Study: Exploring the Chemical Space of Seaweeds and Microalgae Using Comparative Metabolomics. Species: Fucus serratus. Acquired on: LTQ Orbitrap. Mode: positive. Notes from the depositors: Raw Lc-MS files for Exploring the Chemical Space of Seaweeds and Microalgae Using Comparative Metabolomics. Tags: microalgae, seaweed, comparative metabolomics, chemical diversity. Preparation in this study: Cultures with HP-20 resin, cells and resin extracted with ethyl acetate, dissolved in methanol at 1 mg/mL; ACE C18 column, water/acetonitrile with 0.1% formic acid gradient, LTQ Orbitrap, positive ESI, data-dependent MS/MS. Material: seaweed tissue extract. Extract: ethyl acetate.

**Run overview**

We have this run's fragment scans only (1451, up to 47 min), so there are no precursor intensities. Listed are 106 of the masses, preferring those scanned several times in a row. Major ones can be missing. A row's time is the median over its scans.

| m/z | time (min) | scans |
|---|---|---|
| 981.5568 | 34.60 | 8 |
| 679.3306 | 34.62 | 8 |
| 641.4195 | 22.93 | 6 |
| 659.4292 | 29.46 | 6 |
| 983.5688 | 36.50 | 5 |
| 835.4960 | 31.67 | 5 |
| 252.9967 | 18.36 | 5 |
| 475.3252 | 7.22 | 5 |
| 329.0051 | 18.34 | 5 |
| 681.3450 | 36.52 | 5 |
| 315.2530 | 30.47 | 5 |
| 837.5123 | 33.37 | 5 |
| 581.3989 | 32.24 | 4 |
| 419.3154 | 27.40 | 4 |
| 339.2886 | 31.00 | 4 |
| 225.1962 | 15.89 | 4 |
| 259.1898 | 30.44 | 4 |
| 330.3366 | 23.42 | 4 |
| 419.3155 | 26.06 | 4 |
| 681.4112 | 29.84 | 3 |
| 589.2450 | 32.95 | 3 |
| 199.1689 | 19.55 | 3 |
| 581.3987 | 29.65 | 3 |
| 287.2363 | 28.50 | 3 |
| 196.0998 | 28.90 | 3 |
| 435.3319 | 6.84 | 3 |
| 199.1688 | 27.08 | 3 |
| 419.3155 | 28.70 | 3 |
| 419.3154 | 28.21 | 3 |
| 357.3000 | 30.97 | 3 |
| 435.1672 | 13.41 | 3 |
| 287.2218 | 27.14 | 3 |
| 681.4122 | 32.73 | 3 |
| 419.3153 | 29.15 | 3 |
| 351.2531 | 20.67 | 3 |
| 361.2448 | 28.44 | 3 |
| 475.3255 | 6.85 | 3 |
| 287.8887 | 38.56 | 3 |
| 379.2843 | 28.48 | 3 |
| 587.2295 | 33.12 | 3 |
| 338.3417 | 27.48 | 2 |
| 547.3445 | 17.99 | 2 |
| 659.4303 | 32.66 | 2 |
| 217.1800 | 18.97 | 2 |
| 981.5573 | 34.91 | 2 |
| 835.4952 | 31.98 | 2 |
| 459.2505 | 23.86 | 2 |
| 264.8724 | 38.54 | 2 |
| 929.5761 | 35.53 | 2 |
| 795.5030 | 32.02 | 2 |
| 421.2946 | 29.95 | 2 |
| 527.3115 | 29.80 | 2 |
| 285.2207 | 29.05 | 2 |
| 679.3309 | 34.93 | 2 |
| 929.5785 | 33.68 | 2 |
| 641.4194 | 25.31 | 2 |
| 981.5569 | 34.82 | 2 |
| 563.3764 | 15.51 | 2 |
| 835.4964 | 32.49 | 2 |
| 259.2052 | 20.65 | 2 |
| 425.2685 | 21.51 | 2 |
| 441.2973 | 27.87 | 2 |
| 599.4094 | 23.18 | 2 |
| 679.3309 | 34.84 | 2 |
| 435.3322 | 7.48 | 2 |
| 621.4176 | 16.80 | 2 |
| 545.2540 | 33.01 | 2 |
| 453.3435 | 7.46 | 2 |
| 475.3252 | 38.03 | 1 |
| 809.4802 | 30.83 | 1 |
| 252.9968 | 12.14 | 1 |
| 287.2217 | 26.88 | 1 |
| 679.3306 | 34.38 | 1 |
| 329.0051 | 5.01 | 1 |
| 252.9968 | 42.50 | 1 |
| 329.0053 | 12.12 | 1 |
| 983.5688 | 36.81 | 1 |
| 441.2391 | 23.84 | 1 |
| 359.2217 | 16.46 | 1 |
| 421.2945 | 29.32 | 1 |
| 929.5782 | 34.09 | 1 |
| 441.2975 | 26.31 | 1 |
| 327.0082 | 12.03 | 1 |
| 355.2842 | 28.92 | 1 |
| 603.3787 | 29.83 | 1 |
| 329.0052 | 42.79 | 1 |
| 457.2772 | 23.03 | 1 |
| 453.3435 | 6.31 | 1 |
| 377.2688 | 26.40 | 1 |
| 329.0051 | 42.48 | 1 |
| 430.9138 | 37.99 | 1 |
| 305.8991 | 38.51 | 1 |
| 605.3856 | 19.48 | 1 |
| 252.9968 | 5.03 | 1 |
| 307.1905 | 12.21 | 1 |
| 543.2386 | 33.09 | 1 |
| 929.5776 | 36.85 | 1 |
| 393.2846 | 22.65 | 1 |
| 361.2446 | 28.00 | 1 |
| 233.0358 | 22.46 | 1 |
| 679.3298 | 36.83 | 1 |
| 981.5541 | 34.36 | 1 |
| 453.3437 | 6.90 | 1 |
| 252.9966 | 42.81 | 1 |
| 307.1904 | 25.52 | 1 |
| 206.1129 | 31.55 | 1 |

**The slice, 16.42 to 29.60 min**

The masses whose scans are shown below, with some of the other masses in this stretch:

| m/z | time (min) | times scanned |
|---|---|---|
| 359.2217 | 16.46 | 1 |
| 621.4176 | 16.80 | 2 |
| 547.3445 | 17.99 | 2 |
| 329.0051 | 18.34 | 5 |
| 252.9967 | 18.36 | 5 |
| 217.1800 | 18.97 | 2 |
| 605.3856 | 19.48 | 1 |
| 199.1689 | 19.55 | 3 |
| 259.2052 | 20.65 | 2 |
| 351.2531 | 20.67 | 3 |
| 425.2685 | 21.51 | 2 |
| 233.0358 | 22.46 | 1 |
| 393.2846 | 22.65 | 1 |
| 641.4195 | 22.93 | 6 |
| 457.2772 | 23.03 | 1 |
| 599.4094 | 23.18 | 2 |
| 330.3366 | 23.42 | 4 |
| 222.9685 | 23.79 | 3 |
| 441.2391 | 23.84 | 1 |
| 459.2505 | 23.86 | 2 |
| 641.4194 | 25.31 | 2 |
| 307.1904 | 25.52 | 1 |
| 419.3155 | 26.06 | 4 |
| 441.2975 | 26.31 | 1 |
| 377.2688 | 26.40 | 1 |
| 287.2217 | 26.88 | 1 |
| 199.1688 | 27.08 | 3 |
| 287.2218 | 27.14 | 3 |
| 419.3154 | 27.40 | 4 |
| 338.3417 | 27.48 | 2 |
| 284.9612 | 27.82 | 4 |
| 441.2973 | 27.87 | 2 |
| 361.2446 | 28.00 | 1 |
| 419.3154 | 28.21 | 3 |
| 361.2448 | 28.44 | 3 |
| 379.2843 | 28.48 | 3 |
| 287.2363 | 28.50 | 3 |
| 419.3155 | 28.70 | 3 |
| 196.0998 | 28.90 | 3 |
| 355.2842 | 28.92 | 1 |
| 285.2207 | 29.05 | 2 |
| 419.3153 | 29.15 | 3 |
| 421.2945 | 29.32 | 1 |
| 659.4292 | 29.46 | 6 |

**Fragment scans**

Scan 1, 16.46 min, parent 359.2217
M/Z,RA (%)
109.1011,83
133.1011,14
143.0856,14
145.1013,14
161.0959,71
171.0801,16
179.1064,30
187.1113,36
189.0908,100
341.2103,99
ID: Ion formula C22H31O4+; adduct and structure open.
Peak assignments: 341.2103 = C22H29O3+; 189.0908 = C12H13O2+; 187.1113 = C13H15O+; 179.1064 = C11H15O2+; 171.0801 = C12H11O+; 161.0959 = C11H13O+; 145.1013 = C11H13+; 143.0856 = C11H11+; 133.1011 = C10H13+; 109.1011 = C8H13+

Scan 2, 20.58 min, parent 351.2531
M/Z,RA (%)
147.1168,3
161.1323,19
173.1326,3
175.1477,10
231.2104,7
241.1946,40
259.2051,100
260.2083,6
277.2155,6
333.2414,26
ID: Tentatively the lipid MG 18:4 (C21H34O4, [M+H]+).
Peak assignments: 333.2414 = C21H33O3+; 277.2155 = C18H29O2+; 259.2051 = C18H27O+; 241.1946 = C18H25+; 231.2104 = C17H27+; 175.1477 = C13H19+; 161.1323 = C12H17+

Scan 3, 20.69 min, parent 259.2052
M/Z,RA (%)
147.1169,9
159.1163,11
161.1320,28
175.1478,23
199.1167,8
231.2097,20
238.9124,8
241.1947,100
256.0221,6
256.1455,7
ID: Ion formula C18H27O+; adduct and structure open. A better scan would help confirm this.
Peak assignments: 241.1947 = C18H25+; 175.1478 = C13H19+; 161.1320 = C12H17+; 159.1163 = C12H15+; 147.1169 = C11H15+

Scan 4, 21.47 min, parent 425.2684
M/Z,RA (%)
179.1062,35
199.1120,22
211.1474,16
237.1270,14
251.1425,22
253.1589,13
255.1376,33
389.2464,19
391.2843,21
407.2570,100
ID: Ion formula C27H37O4+; adduct and structure open.
Peak assignments: 407.2570 = C27H35O3+; 389.2464 = C27H33O2+; 255.1376 = C17H19O2+; 253.1589 = C18H21O+; 251.1425 = C18H19O+; 237.1270 = C17H17O+; 211.1474 = C16H19+; 199.1120 = C14H15O+; 179.1062 = C11H15O2+

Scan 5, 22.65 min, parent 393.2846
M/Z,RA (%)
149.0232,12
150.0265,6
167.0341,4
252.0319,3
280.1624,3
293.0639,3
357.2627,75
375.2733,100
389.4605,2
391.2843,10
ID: Neutral losses: H2O to 375.2733, 2 H2O to 357.2627. Ranked ion formulas (unconfirmed): C20H41O7+ 0.98. Top candidate: [M+H]+ of C20H40O7. Under C20H41O7+: assigned product ions: 375.2733 C20H39O6+, 357.2627 C20H37O5+. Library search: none.

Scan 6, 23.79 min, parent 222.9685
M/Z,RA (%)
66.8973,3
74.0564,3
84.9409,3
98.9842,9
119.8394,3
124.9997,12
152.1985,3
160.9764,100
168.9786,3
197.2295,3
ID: Ion formula probably C4H10Cl2O4P+. Likely class: Organic phosphoric acids and derivatives. Possibly formed in the source.

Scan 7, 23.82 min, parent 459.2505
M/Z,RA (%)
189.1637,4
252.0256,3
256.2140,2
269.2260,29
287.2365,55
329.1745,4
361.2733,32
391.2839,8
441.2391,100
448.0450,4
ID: Tentatively the lipid LPA 20:4 (C23H39O7P, [M+H]+).
Peak assignments: 441.2391 = C23H38O6P+; 361.2733 = C23H37O3+; 287.2365 = C20H31O+; 269.2260 = C20H29+; 189.1637 = C14H21+

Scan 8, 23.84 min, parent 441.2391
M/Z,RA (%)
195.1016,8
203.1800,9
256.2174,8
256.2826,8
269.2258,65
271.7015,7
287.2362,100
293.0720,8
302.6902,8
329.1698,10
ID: Elutes with scan 7, and the two masses fit one molecule, C23H39O7P, as [M+H]+ there and [M+H-H2O]+ here. Going by this scan only: Ranked ion formulas (unconfirmed): C25H33N2O5+ 0.12. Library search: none.

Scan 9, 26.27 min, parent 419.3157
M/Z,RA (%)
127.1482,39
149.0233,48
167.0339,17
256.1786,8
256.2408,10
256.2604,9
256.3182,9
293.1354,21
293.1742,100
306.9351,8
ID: Ion C26H43O4+, likely [M+H]+ of C26H42O4; structure open. Likely class: Benzene and substituted derivatives.
Peak assignments: 293.1742 = C17H25O4+; 167.0339 = C8H7O4+; 149.0233 = C8H5O3+; 127.1482 = C9H19+

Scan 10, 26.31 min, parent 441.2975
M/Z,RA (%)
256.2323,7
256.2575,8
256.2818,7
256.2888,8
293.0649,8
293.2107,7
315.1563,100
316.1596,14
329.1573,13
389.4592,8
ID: Ion C26H42NaO4+, likely [M+Na]+ of C26H42O4; structure open. This ion alone may not settle the call.
Peak assignments: 315.1563 = C17H24NaO4+; 293.2107 = C18H29O3+

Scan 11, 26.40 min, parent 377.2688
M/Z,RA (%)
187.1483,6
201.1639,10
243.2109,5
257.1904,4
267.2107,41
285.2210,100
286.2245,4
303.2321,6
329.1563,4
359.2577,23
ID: Ion formula C23H37O4+; adduct and structure open.
Peak assignments: 359.2577 = C23H35O3+; 303.2321 = C20H31O2+; 285.2210 = C20H29O+; 267.2107 = C20H27+; 257.1904 = C18H25O+; 243.2109 = C18H27+; 201.1639 = C15H21+; 187.1483 = C14H19+

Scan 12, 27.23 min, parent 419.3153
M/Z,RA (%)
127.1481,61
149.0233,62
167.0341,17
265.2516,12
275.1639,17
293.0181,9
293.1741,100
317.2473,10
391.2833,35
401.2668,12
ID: Ion C26H43O4+, likely [M+H]+ of C26H42O4; structure open. Likely class: Benzene and substituted derivatives.
Ranked candidates for C26H42O4 [M+H]+: Diisononyl phthalate, CC(C)CCCCCCOC(=O)c1ccccc1C(=O)OCCCCCCC(C)C 0.25; Bis(3,5,5-trimethylhexyl) phthalate, CC(CCOC(=O)c1ccccc1C(=O)OCCC(C)CC(C)(C)C)CC(C)(C)C 0.11; bis(3,5,5-trimethylhexyl) benzene-1,4-dicarboxylate, CC(CCOC(=O)c1ccc(C(=O)OCCC(C)CC(C)(C)C)cc1)CC(C)(C)C 0.09; Di(2,6-dimethyl-4-heptyl) phthalate, CC(C)CC(CC(C)C)OC(=O)c1ccccc1C(=O)OC(CC(C)C)CC(C)C 0.04; something else 0.51
Peak assignments: 391.2833 = C24H39O4+; 317.2473 = C21H33O2+; 293.1741 = C17H25O4+; 275.1639 = C17H23O3+; 167.0341 = C8H7O4+; 149.0233 = C8H5O3+; 127.1481 = C9H19+

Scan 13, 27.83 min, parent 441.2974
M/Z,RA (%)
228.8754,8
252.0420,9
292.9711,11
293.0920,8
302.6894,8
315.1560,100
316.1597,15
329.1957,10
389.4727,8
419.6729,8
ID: Likely Diisononyl phthalate, CC(C)CCCCCCOC(=O)c1ccccc1C(=O)OCCCCCCC(C)C or a close isomer (C26H42O4, [M+Na]+). Likely class: Benzene and substituted derivatives. A better scan would help confirm this.
Ranked candidates for C26H42O4 [M+Na]+: Diisononyl phthalate, CC(C)CCCCCCOC(=O)c1ccccc1C(=O)OCCCCCCC(C)C 0.47; Bis(3,5,5-trimethylhexyl) phthalate, CC(CCOC(=O)c1ccccc1C(=O)OCCC(C)CC(C)(C)C)CC(C)(C)C 0.09; Di(2,6-dimethyl-4-heptyl) phthalate, CC(C)CC(CC(C)C)OC(=O)c1ccccc1C(=O)OC(CC(C)C)CC(C)C 0.06; bis(2,4-dimethylheptyl) benzene-1,2-dicarboxylate, CCCC(C)CC(C)COC(=O)c1ccccc1C(=O)OCC(C)CC(C)CCC 0.05; Dinonyl phthalate, CCCCCCCCCOC(=O)c1ccccc1C(=O)OCCCCCCCCC 0.05; something else 0.28
Peak assignments: 315.1560 = C17H24NaO4+

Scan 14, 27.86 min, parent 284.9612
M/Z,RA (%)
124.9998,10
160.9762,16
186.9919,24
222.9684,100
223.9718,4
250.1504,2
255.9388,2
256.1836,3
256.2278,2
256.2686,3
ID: Ion formula probably C6H13Cl3O4P+. The call may need more than this one scan.
Ranked candidates for C6H12Cl3O4P [M+H]+: Tris(2-chloroethyl) phosphate, O=P(OCCCl)(OCCCl)OCCCl 0.51; something else 0.49

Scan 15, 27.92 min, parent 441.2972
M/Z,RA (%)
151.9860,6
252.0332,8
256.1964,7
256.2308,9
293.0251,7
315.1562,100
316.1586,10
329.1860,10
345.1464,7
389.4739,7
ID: [M+Na]+ of C26H42O4; a weak lead is Diisononyl phthalate, CC(C)CCCCCCOC(=O)c1ccccc1C(=O)OCCCCCCC(C)C or something close to it. Likely class: Benzene and substituted derivatives. A better scan would help confirm this.
Peak assignments: 315.1562 = C17H24NaO4+

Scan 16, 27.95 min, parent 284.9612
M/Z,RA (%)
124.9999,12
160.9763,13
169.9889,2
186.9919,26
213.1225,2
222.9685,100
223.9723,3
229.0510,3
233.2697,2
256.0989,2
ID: [M+H]+ of C6H12Cl3O4P; a weak lead is Tris(2-chloroethyl) phosphate, O=P(OCCCl)(OCCCl)OCCCl or something close to it.
Ranked candidates for C6H12Cl3O4P [M+H]+: Tris(2-chloroethyl) phosphate, O=P(OCCCl)(OCCCl)OCCCl 0.43; something else 0.57

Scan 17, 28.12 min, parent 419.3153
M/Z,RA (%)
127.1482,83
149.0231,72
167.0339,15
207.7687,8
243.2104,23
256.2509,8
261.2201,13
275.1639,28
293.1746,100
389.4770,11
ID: Ion C26H43O4+, likely [M+H]+ of C26H42O4; structure open. Likely class: Benzene and substituted derivatives.
Ranked candidates for C26H42O4 [M+H]+: Diisononyl phthalate, CC(C)CCCCCCOC(=O)c1ccccc1C(=O)OCCCCCCC(C)C 0.25; Bis(3,5,5-trimethylhexyl) phthalate, CC(CCOC(=O)c1ccccc1C(=O)OCCC(C)CC(C)(C)C)CC(C)(C)C 0.11; bis(3,5,5-trimethylhexyl) benzene-1,4-dicarboxylate, CC(CCOC(=O)c1ccc(C(=O)OCCC(C)CC(C)(C)C)cc1)CC(C)(C)C 0.09; Di(2,6-dimethyl-4-heptyl) phthalate, CC(C)CC(CC(C)C)OC(=O)c1ccccc1C(=O)OC(CC(C)C)CC(C)C 0.04; something else 0.51
Peak assignments: 293.1746 = C17H25O4+; 275.1639 = C17H23O3+; 243.2104 = C18H27+; 167.0339 = C8H7O4+; 149.0231 = C8H5O3+; 127.1482 = C9H19+

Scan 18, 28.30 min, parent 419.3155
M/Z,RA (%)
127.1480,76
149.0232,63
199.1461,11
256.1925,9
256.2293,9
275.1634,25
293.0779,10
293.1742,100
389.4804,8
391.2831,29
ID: [M+H]+ of C26H42O4; a weak lead is Diisononyl phthalate, CC(C)CCCCCCOC(=O)c1ccccc1C(=O)OCCCCCCC(C)C or something close to it. This ion alone may not settle the call.
Peak assignments: 391.2831 = C24H39O4+; 293.1742 = C17H25O4+; 275.1634 = C17H23O3+; 149.0232 = C8H5O3+; 127.1480 = C9H19+

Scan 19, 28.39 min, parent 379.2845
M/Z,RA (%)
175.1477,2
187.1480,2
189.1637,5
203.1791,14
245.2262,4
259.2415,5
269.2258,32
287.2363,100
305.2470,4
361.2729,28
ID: Ion C23H39O4+, likely [M+H]+ of C23H38O4; structure open.
Peak assignments: 361.2729 = C23H37O3+; 287.2363 = C20H31O+; 269.2258 = C20H29+; 259.2415 = C19H31+; 245.2262 = C18H29+; 203.1791 = C15H23+; 189.1637 = C14H21+

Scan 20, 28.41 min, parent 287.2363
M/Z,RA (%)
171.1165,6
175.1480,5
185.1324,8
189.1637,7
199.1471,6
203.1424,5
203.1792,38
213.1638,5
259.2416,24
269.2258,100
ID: Ion formula C20H31O+; adduct and structure open.
Peak assignments: 269.2258 = C20H29+; 259.2416 = C19H31+; 213.1638 = C16H21+; 203.1792 = C15H23+; 203.1424 = C14H19O+; 199.1471 = C15H19+; 189.1637 = C14H21+; 185.1324 = C14H17+; 175.1480 = C13H19+; 171.1165 = C13H15+

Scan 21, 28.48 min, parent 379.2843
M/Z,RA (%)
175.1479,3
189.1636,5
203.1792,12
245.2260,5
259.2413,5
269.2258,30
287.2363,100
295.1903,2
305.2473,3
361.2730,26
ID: Ion C23H39O4+, likely [M+H]+ of C23H38O4; structure open.
Peak assignments: 361.2730 = C23H37O3+; 287.2363 = C20H31O+; 269.2258 = C20H29+; 259.2413 = C19H31+; 245.2260 = C18H29+; 203.1792 = C15H23+; 189.1636 = C14H21+

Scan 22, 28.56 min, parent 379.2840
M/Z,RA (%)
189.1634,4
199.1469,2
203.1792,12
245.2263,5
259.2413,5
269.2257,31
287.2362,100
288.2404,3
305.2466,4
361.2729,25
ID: Level 3: C23H38O4 | [M+H]+ | MG 20:4 or isomer. The chain is known only by its carbons and double bonds. Class: monoacylglycerol.
Peak assignments: 361.2729 = C23H37O3+; 305.2466 = C20H33O2+; 287.2362 = C20H31O+; 269.2257 = C20H29+; 259.2413 = C19H31+; 245.2263 = C18H29+; 203.1792 = C15H23+; 189.1634 = C14H21+

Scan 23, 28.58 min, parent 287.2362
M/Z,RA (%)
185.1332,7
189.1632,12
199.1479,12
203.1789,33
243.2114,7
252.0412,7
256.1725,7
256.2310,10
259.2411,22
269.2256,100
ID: Tentatively the lipid FA 20:4 (C20H32O2, [M+H-H2O]+). A better scan would help confirm this.
Peak assignments: 269.2256 = C20H29+; 259.2411 = C19H31+; 243.2114 = C18H27+; 203.1789 = C15H23+; 199.1479 = C15H19+; 189.1632 = C14H21+; 185.1332 = C14H17+

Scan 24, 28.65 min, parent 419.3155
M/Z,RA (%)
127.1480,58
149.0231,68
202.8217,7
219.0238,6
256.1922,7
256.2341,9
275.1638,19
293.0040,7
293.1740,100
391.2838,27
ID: Ion C26H43O4+, likely [M+H]+ of C26H42O4; structure open. Likely class: Benzene and substituted derivatives.
Ranked candidates for C26H42O4 [M+H]+: Diisononyl phthalate, CC(C)CCCCCCOC(=O)c1ccccc1C(=O)OCCCCCCC(C)C 0.25; Bis(3,5,5-trimethylhexyl) phthalate, CC(CCOC(=O)c1ccccc1C(=O)OCCC(C)CC(C)(C)C)CC(C)(C)C 0.11; bis(3,5,5-trimethylhexyl) benzene-1,4-dicarboxylate, CC(CCOC(=O)c1ccc(C(=O)OCCC(C)CC(C)(C)C)cc1)CC(C)(C)C 0.09; Di(2,6-dimethyl-4-heptyl) phthalate, CC(C)CC(CC(C)C)OC(=O)c1ccccc1C(=O)OC(CC(C)C)CC(C)C 0.04; something else 0.51
Peak assignments: 391.2838 = C24H39O4+; 293.1740 = C17H25O4+; 275.1638 = C17H23O3+; 149.0231 = C8H5O3+; 127.1480 = C9H19+

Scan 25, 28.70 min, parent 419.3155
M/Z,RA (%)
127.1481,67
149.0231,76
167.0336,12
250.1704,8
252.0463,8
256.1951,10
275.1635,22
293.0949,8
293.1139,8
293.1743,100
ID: Ion C26H43O4+, likely [M+H]+ of C26H42O4; structure open. Likely class: Benzene and substituted derivatives.
Ranked candidates for C26H42O4 [M+H]+: Diisononyl phthalate, CC(C)CCCCCCOC(=O)c1ccccc1C(=O)OCCCCCCC(C)C 0.25; Bis(3,5,5-trimethylhexyl) phthalate, CC(CCOC(=O)c1ccccc1C(=O)OCCC(C)CC(C)(C)C)CC(C)(C)C 0.11; bis(3,5,5-trimethylhexyl) benzene-1,4-dicarboxylate, CC(CCOC(=O)c1ccc(C(=O)OCCC(C)CC(C)(C)C)cc1)CC(C)(C)C 0.09; Di(2,6-dimethyl-4-heptyl) phthalate, CC(C)CC(CC(C)C)OC(=O)c1ccccc1C(=O)OC(CC(C)C)CC(C)C 0.04; something else 0.51
Peak assignments: 293.1743 = C17H25O4+; 275.1635 = C17H23O3+; 167.0336 = C8H7O4+; 149.0231 = C8H5O3+; 127.1481 = C9H19+

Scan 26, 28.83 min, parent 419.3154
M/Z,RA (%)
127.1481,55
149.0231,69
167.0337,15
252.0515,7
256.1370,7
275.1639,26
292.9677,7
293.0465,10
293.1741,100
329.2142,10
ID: [M+H]+ of C26H42O4; a weak lead is Diisononyl phthalate, CC(C)CCCCCCOC(=O)c1ccccc1C(=O)OCCCCCCC(C)C or something close to it. This ion alone may not settle the call.
Peak assignments: 293.1741 = C17H25O4+; 275.1639 = C17H23O3+; 167.0337 = C8H7O4+; 149.0231 = C8H5O3+; 127.1481 = C9H19+

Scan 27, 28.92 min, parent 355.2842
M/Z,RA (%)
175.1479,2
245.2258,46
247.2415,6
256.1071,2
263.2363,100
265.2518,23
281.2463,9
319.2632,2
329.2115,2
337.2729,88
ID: Ion C21H39O4+, likely [M+H]+ of C21H38O4; structure open. Likely class: Glycerolipids.
Peak assignments: 337.2729 = C21H37O3+; 265.2518 = C18H33O+; 263.2363 = C18H31O+; 247.2415 = C18H31+; 245.2258 = C18H29+

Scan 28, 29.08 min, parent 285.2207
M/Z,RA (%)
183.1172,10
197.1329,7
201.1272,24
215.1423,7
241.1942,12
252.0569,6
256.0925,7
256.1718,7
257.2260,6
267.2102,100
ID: Ion formula probably C20H29O+. A better scan would help confirm this.
Peak assignments: 267.2102 = C20H27+; 257.2260 = C19H29+; 241.1942 = C18H25+; 215.1423 = C15H19O+; 201.1272 = C14H17O+; 197.1329 = C15H17+; 183.1172 = C14H15+

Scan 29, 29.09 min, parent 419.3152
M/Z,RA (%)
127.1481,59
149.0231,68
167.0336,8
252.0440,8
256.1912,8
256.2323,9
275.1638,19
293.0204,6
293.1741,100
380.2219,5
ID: Ion C26H43O4+, likely [M+H]+ of C26H42O4; structure open. A better scan would help confirm this.
Peak assignments: 293.1741 = C17H25O4+; 275.1638 = C17H23O3+; 167.0336 = C8H7O4+; 149.0231 = C8H5O3+; 127.1481 = C9H19+

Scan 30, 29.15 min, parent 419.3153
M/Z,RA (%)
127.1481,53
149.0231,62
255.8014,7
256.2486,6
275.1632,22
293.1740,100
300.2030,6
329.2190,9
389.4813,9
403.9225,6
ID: Ion C26H43O4+, likely [M+H]+ of C26H42O4; structure open. A better scan would help confirm this.
Peak assignments: 293.1740 = C17H25O4+; 275.1632 = C17H23O3+; 149.0231 = C8H5O3+; 127.1481 = C9H19+

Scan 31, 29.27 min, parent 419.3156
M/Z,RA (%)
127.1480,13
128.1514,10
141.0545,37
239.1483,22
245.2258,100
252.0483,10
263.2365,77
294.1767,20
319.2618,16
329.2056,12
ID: Ion C26H43O4+, likely [M+H]+ of C26H42O4; structure open.
Peak assignments: 263.2365 = C18H31O+; 245.2258 = C18H29+; 141.0545 = C7H9O3+; 127.1480 = C9H19+

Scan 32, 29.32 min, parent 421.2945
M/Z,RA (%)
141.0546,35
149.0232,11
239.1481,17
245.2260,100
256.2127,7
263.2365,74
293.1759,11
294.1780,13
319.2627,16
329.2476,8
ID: Ranked ion formulas (unconfirmed): C25H41O5+ 0.66. Top candidate: [M+H]+ of C25H40O5. Under C25H41O5+: fragment formulas: 329.2476 C22H33O2+, 319.2627 C21H35O2+, 263.2365 C18H31O+, 245.2260 C18H29+, 149.0232 C8H5O3+, 141.0546 C7H9O3+. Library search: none.

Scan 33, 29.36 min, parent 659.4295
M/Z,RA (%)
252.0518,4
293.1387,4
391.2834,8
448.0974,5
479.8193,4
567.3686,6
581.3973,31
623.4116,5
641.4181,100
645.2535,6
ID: [M+H]+ of C42H58O6, probably Fucoxanthin, CC(=O)OC1CC(C)(C)C(=C=CC(C)=CC=CC(C)=CC=CC=C(C)C=CC=C(C)C(=O)CC23OC2(C)CC(O)CC3(C)C)C(C)(O)C1.
Ranked candidates for C42H58O6 [M+H]+: Fucoxanthin, CC(=O)OC1CC(C)(C)C(=C=CC(C)=CC=CC(C)=CC=CC=C(C)C=CC=C(C)C(=O)CC23OC2(C)CC(O)CC3(C)C)C(C)(O)C1 0.90; something else 0.10
Peak assignments: 641.4181 = C42H57O5+; 581.3973 = C40H53O3+; 567.3686 = C35H51O6+; 391.2834 = C24H39O4+

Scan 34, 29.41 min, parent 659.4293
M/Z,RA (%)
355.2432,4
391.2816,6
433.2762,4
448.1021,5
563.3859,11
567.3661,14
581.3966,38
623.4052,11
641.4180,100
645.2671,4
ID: Ion formula C42H59O6+; adduct and structure open. A better scan would help confirm this.

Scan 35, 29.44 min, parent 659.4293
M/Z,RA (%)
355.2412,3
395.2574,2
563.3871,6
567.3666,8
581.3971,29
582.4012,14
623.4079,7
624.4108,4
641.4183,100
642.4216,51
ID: [M+H]+ of C42H58O6; best candidate, uncertain: Fucoxanthin, CC(=O)OC1CC(C)(C)C(=C=CC(C)=CC=CC(C)=CC=CC=C(C)C=CC=C(C)C(=O)CC23OC2(C)CC(O)CC3(C)C)C(C)(O)C1. Likely class: Prenol lipids.
Ranked candidates for C42H58O6 [M+H]+: Fucoxanthin, CC(=O)OC1CC(C)(C)C(=C=CC(C)=CC=CC(C)=CC=CC=C(C)C=CC=C(C)C(=O)CC23OC2(C)CC(O)CC3(C)C)C(C)(O)C1 0.69; CC(=O)OC1CC(O)C(=C=C(C)C(C)=CC=CC(C)=CC=CC=C(C)C=CC=C(C)C(=O)CC23OC2(C)CC(O)CC3(C)C)C(C)(C)C1 0.04; CC(=O)OC1CC(C)(C)C(=CCC(C)=CC=CC(C)=CC=CC=C(C)C=CC=C(C)C(=O)CC23OC2(C)CC(O)CC32CC2)C(C)(O)C1 0.03; something else 0.24
Peak assignments: 641.4183 = C42H57O5+; 623.4079 = C42H55O4+; 567.3666 = C35H51O6+; 563.3871 = C40H51O2+

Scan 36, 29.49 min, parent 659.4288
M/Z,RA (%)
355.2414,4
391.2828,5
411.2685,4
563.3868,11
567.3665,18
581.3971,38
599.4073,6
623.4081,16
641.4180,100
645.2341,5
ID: Ion formula probably C42H59O6+.

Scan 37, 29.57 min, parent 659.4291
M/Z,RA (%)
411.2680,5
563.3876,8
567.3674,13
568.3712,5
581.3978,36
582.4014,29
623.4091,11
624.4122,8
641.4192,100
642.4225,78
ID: [M+H]+ of C42H58O6; best candidate, uncertain: Fucoxanthin, CC(=O)OC1CC(C)(C)C(=C=CC(C)=CC=CC(C)=CC=CC=C(C)C=CC=C(C)C(=O)CC23OC2(C)CC(O)CC3(C)C)C(C)(O)C1. Likely class: Prenol lipids.
Ranked candidates for C42H58O6 [M+H]+: Fucoxanthin, CC(=O)OC1CC(C)(C)C(=C=CC(C)=CC=CC(C)=CC=CC=C(C)C=CC=C(C)C(=O)CC23OC2(C)CC(O)CC3(C)C)C(C)(O)C1 0.68; CC(=O)OC1CC(O)C(=C=C(C)C(C)=CC=CC(C)=CC=CC=C(C)C=CC=C(C)C(=O)CC23OC2(C)CC(O)CC3(C)C)C(C)(C)C1 0.04; CC(=O)OC1CC(C)(C)C(=CCC(C)=CC=CC(C)=CC=CC=C(C)C=CC=C(C)C(=O)CC23OC2(C)CC(O)CC32CC2)C(C)(O)C1 0.03; something else 0.25
Peak assignments: 641.4192 = C42H57O5+; 623.4091 = C42H55O4+; 581.3978 = C40H53O3+; 567.3674 = C35H51O6+; 563.3876 = C40H51O2+; 411.2680 = C30H35O+

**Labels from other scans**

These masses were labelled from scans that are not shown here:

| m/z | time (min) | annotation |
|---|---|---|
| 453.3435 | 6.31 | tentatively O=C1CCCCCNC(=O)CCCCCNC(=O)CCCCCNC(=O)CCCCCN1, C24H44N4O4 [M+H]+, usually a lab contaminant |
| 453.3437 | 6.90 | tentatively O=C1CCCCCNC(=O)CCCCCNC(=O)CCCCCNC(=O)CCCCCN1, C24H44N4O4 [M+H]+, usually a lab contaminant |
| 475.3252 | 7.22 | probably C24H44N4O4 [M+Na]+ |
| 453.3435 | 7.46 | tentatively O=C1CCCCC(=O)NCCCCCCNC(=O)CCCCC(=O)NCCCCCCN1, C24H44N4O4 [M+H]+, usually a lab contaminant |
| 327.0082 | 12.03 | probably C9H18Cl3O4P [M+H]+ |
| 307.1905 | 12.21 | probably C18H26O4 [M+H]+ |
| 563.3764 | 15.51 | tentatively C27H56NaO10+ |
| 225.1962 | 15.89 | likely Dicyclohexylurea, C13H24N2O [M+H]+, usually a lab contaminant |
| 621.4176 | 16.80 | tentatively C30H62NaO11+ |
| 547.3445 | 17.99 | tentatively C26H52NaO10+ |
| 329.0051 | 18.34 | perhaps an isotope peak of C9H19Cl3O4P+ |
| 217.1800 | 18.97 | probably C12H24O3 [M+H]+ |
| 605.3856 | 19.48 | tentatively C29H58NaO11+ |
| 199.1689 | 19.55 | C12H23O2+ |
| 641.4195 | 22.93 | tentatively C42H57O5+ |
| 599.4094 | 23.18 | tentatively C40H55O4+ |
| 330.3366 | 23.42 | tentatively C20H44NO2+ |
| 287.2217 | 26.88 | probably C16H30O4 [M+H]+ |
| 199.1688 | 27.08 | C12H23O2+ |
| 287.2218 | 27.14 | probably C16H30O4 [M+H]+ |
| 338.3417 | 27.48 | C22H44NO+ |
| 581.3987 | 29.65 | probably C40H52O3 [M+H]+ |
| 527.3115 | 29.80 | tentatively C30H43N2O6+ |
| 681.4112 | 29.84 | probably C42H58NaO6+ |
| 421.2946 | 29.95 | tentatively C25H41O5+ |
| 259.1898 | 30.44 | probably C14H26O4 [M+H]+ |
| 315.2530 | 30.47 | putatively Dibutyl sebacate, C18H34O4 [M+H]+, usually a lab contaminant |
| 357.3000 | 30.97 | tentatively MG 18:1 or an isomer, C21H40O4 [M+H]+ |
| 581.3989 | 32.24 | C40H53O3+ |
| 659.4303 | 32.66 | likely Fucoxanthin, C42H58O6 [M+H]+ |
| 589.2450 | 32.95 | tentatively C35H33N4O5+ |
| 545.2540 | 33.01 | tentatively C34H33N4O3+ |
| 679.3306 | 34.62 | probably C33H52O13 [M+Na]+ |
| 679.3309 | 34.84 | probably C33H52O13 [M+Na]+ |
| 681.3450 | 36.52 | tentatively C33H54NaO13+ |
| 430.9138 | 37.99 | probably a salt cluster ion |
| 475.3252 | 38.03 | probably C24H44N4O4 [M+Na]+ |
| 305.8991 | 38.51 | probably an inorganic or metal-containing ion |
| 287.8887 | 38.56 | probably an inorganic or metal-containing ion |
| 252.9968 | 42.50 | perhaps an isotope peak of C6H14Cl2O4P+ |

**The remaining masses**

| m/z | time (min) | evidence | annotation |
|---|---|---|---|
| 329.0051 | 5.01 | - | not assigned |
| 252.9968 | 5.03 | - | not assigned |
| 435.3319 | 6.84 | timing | probably [M+H-H2O]+ of the molecule that gives 453.3437 (tentatively O=C1CCCCCNC(=O)CCCCCNC(=O)CCCCCNC(=O)CCCCCN1), usually a lab contaminant |
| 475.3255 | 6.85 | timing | probably [M+Na]+ of the molecule that gives 453.3437 (tentatively O=C1CCCCCNC(=O)CCCCCNC(=O)CCCCCNC(=O)CCCCCN1), usually a lab contaminant |
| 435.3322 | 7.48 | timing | probably [M+H-H2O]+ of the molecule that gives 453.3435 (tentatively O=C1CCCCC(=O)NCCCCCCNC(=O)CCCCC(=O)NCCCCCCN1), usually a lab contaminant |
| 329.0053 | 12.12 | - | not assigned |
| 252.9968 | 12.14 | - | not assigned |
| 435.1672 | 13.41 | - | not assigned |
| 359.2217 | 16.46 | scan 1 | C22H31O4+ |
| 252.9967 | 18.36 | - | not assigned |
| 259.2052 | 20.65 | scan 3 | probably C18H27O+ |
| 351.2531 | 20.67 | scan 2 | tentatively MG 18:4, C21H34O4 [M+H]+ |
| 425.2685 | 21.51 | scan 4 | C27H37O4+ |
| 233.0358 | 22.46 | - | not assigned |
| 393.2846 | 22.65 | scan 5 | not assigned |
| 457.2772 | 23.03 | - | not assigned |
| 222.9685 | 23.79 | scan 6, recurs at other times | tentatively C4H10Cl2O4P+ (perhaps background, or a peak's tail) |
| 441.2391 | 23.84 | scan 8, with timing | probably [M+H-H2O]+ of the molecule that gives 459.2505 (tentatively LPA 20:4) |
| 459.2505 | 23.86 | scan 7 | tentatively LPA 20:4, C23H39O7P [M+H]+ |
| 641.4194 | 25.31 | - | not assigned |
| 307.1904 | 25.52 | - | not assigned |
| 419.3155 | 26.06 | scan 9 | probably C26H42O4 [M+H]+ |
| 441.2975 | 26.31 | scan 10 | probably C26H42O4 [M+Na]+ |
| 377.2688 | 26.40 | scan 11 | C23H37O4+ |
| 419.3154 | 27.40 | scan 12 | probably C26H42O4 [M+H]+ |
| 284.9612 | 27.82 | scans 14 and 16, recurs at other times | tentatively Tris(2-chloroethyl) phosphate or an isomer, C6H12Cl3O4P [M+H]+, usually a lab contaminant (perhaps background, or a peak's tail) |
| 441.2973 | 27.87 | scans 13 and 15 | likely Diisononyl phthalate or an isomer, C26H42O4 [M+Na]+, usually a lab contaminant |
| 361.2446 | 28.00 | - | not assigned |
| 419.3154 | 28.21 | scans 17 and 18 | tentatively Diisononyl phthalate or an isomer, C26H42O4 [M+H]+, usually a lab contaminant |
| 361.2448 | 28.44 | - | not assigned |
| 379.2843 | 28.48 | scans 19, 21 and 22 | tentatively MG 20:4 or an isomer, C23H38O4 [M+H]+ |
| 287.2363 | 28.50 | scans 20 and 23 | tentatively FA 20:4, C20H32O2 [M+H-H2O]+ |
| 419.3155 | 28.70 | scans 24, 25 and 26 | tentatively Diisononyl phthalate or an isomer, C26H42O4 [M+H]+, usually a lab contaminant |
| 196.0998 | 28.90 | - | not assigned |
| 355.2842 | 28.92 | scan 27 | probably C21H38O4 [M+H]+ |
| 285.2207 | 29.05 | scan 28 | tentatively C20H29O+ |
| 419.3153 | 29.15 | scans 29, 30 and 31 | probably C26H42O4 [M+H]+ |
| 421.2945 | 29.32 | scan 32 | not assigned |
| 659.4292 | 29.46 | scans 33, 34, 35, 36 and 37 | likely Fucoxanthin, C42H58O6 [M+H]+ |
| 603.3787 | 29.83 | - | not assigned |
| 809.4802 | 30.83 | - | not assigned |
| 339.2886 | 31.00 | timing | probably [M+H-H2O]+ of the molecule that gives 357.3000 (tentatively MG 18:1 or an isomer) |
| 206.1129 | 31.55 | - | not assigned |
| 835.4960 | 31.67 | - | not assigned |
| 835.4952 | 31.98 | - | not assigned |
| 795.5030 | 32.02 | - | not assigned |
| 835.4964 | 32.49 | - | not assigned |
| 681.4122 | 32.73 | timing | probably [M+Na]+ of the molecule that gives 659.4303 (likely Fucoxanthin) |
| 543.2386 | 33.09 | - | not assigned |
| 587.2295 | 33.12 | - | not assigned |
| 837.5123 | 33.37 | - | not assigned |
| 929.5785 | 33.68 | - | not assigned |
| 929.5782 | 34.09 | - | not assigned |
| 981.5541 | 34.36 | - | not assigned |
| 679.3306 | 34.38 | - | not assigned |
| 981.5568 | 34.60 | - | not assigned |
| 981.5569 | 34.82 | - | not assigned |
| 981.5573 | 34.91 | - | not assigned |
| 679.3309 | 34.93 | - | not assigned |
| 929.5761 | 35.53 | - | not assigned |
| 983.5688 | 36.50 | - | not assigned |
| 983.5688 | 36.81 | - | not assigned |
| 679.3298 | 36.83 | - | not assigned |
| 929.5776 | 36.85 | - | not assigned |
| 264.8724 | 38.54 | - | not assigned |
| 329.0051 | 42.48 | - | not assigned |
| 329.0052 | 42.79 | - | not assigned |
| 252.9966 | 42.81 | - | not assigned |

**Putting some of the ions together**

- At 6.90 min, 3 masses probably come from one molecule, tentatively O=C1CCCCCNC(=O)CCCCCNC(=O)CCCCCNC(=O)CCCCCN1 (C24H44N4O4), usually a lab contaminant: 453.3437 [M+H]+, 475.3255 [M+Na]+ and 435.3319 [M+H-H2O]+.
- At 7.46 min, 2 masses probably come from one molecule, tentatively O=C1CCCCC(=O)NCCCCCCNC(=O)CCCCC(=O)NCCCCCCN1 (C24H44N4O4), usually a lab contaminant: 453.3435 [M+H]+ and 435.3322 [M+H-H2O]+.
- At 23.86 min, 2 masses probably come from one molecule, tentatively LPA 20:4 (C23H39O7P): 459.2505 [M+H]+ and 441.2391 [M+H-H2O]+.
- At 30.97 min, 2 masses probably come from one molecule, tentatively MG 18:1 or an isomer (C21H40O4): 357.3000 [M+H]+ and 339.2886 [M+H-H2O]+.
- At 32.66 min, 2 masses probably come from one molecule, likely Fucoxanthin (C42H58O6): 659.4303 [M+H]+ and 681.4122 [M+Na]+.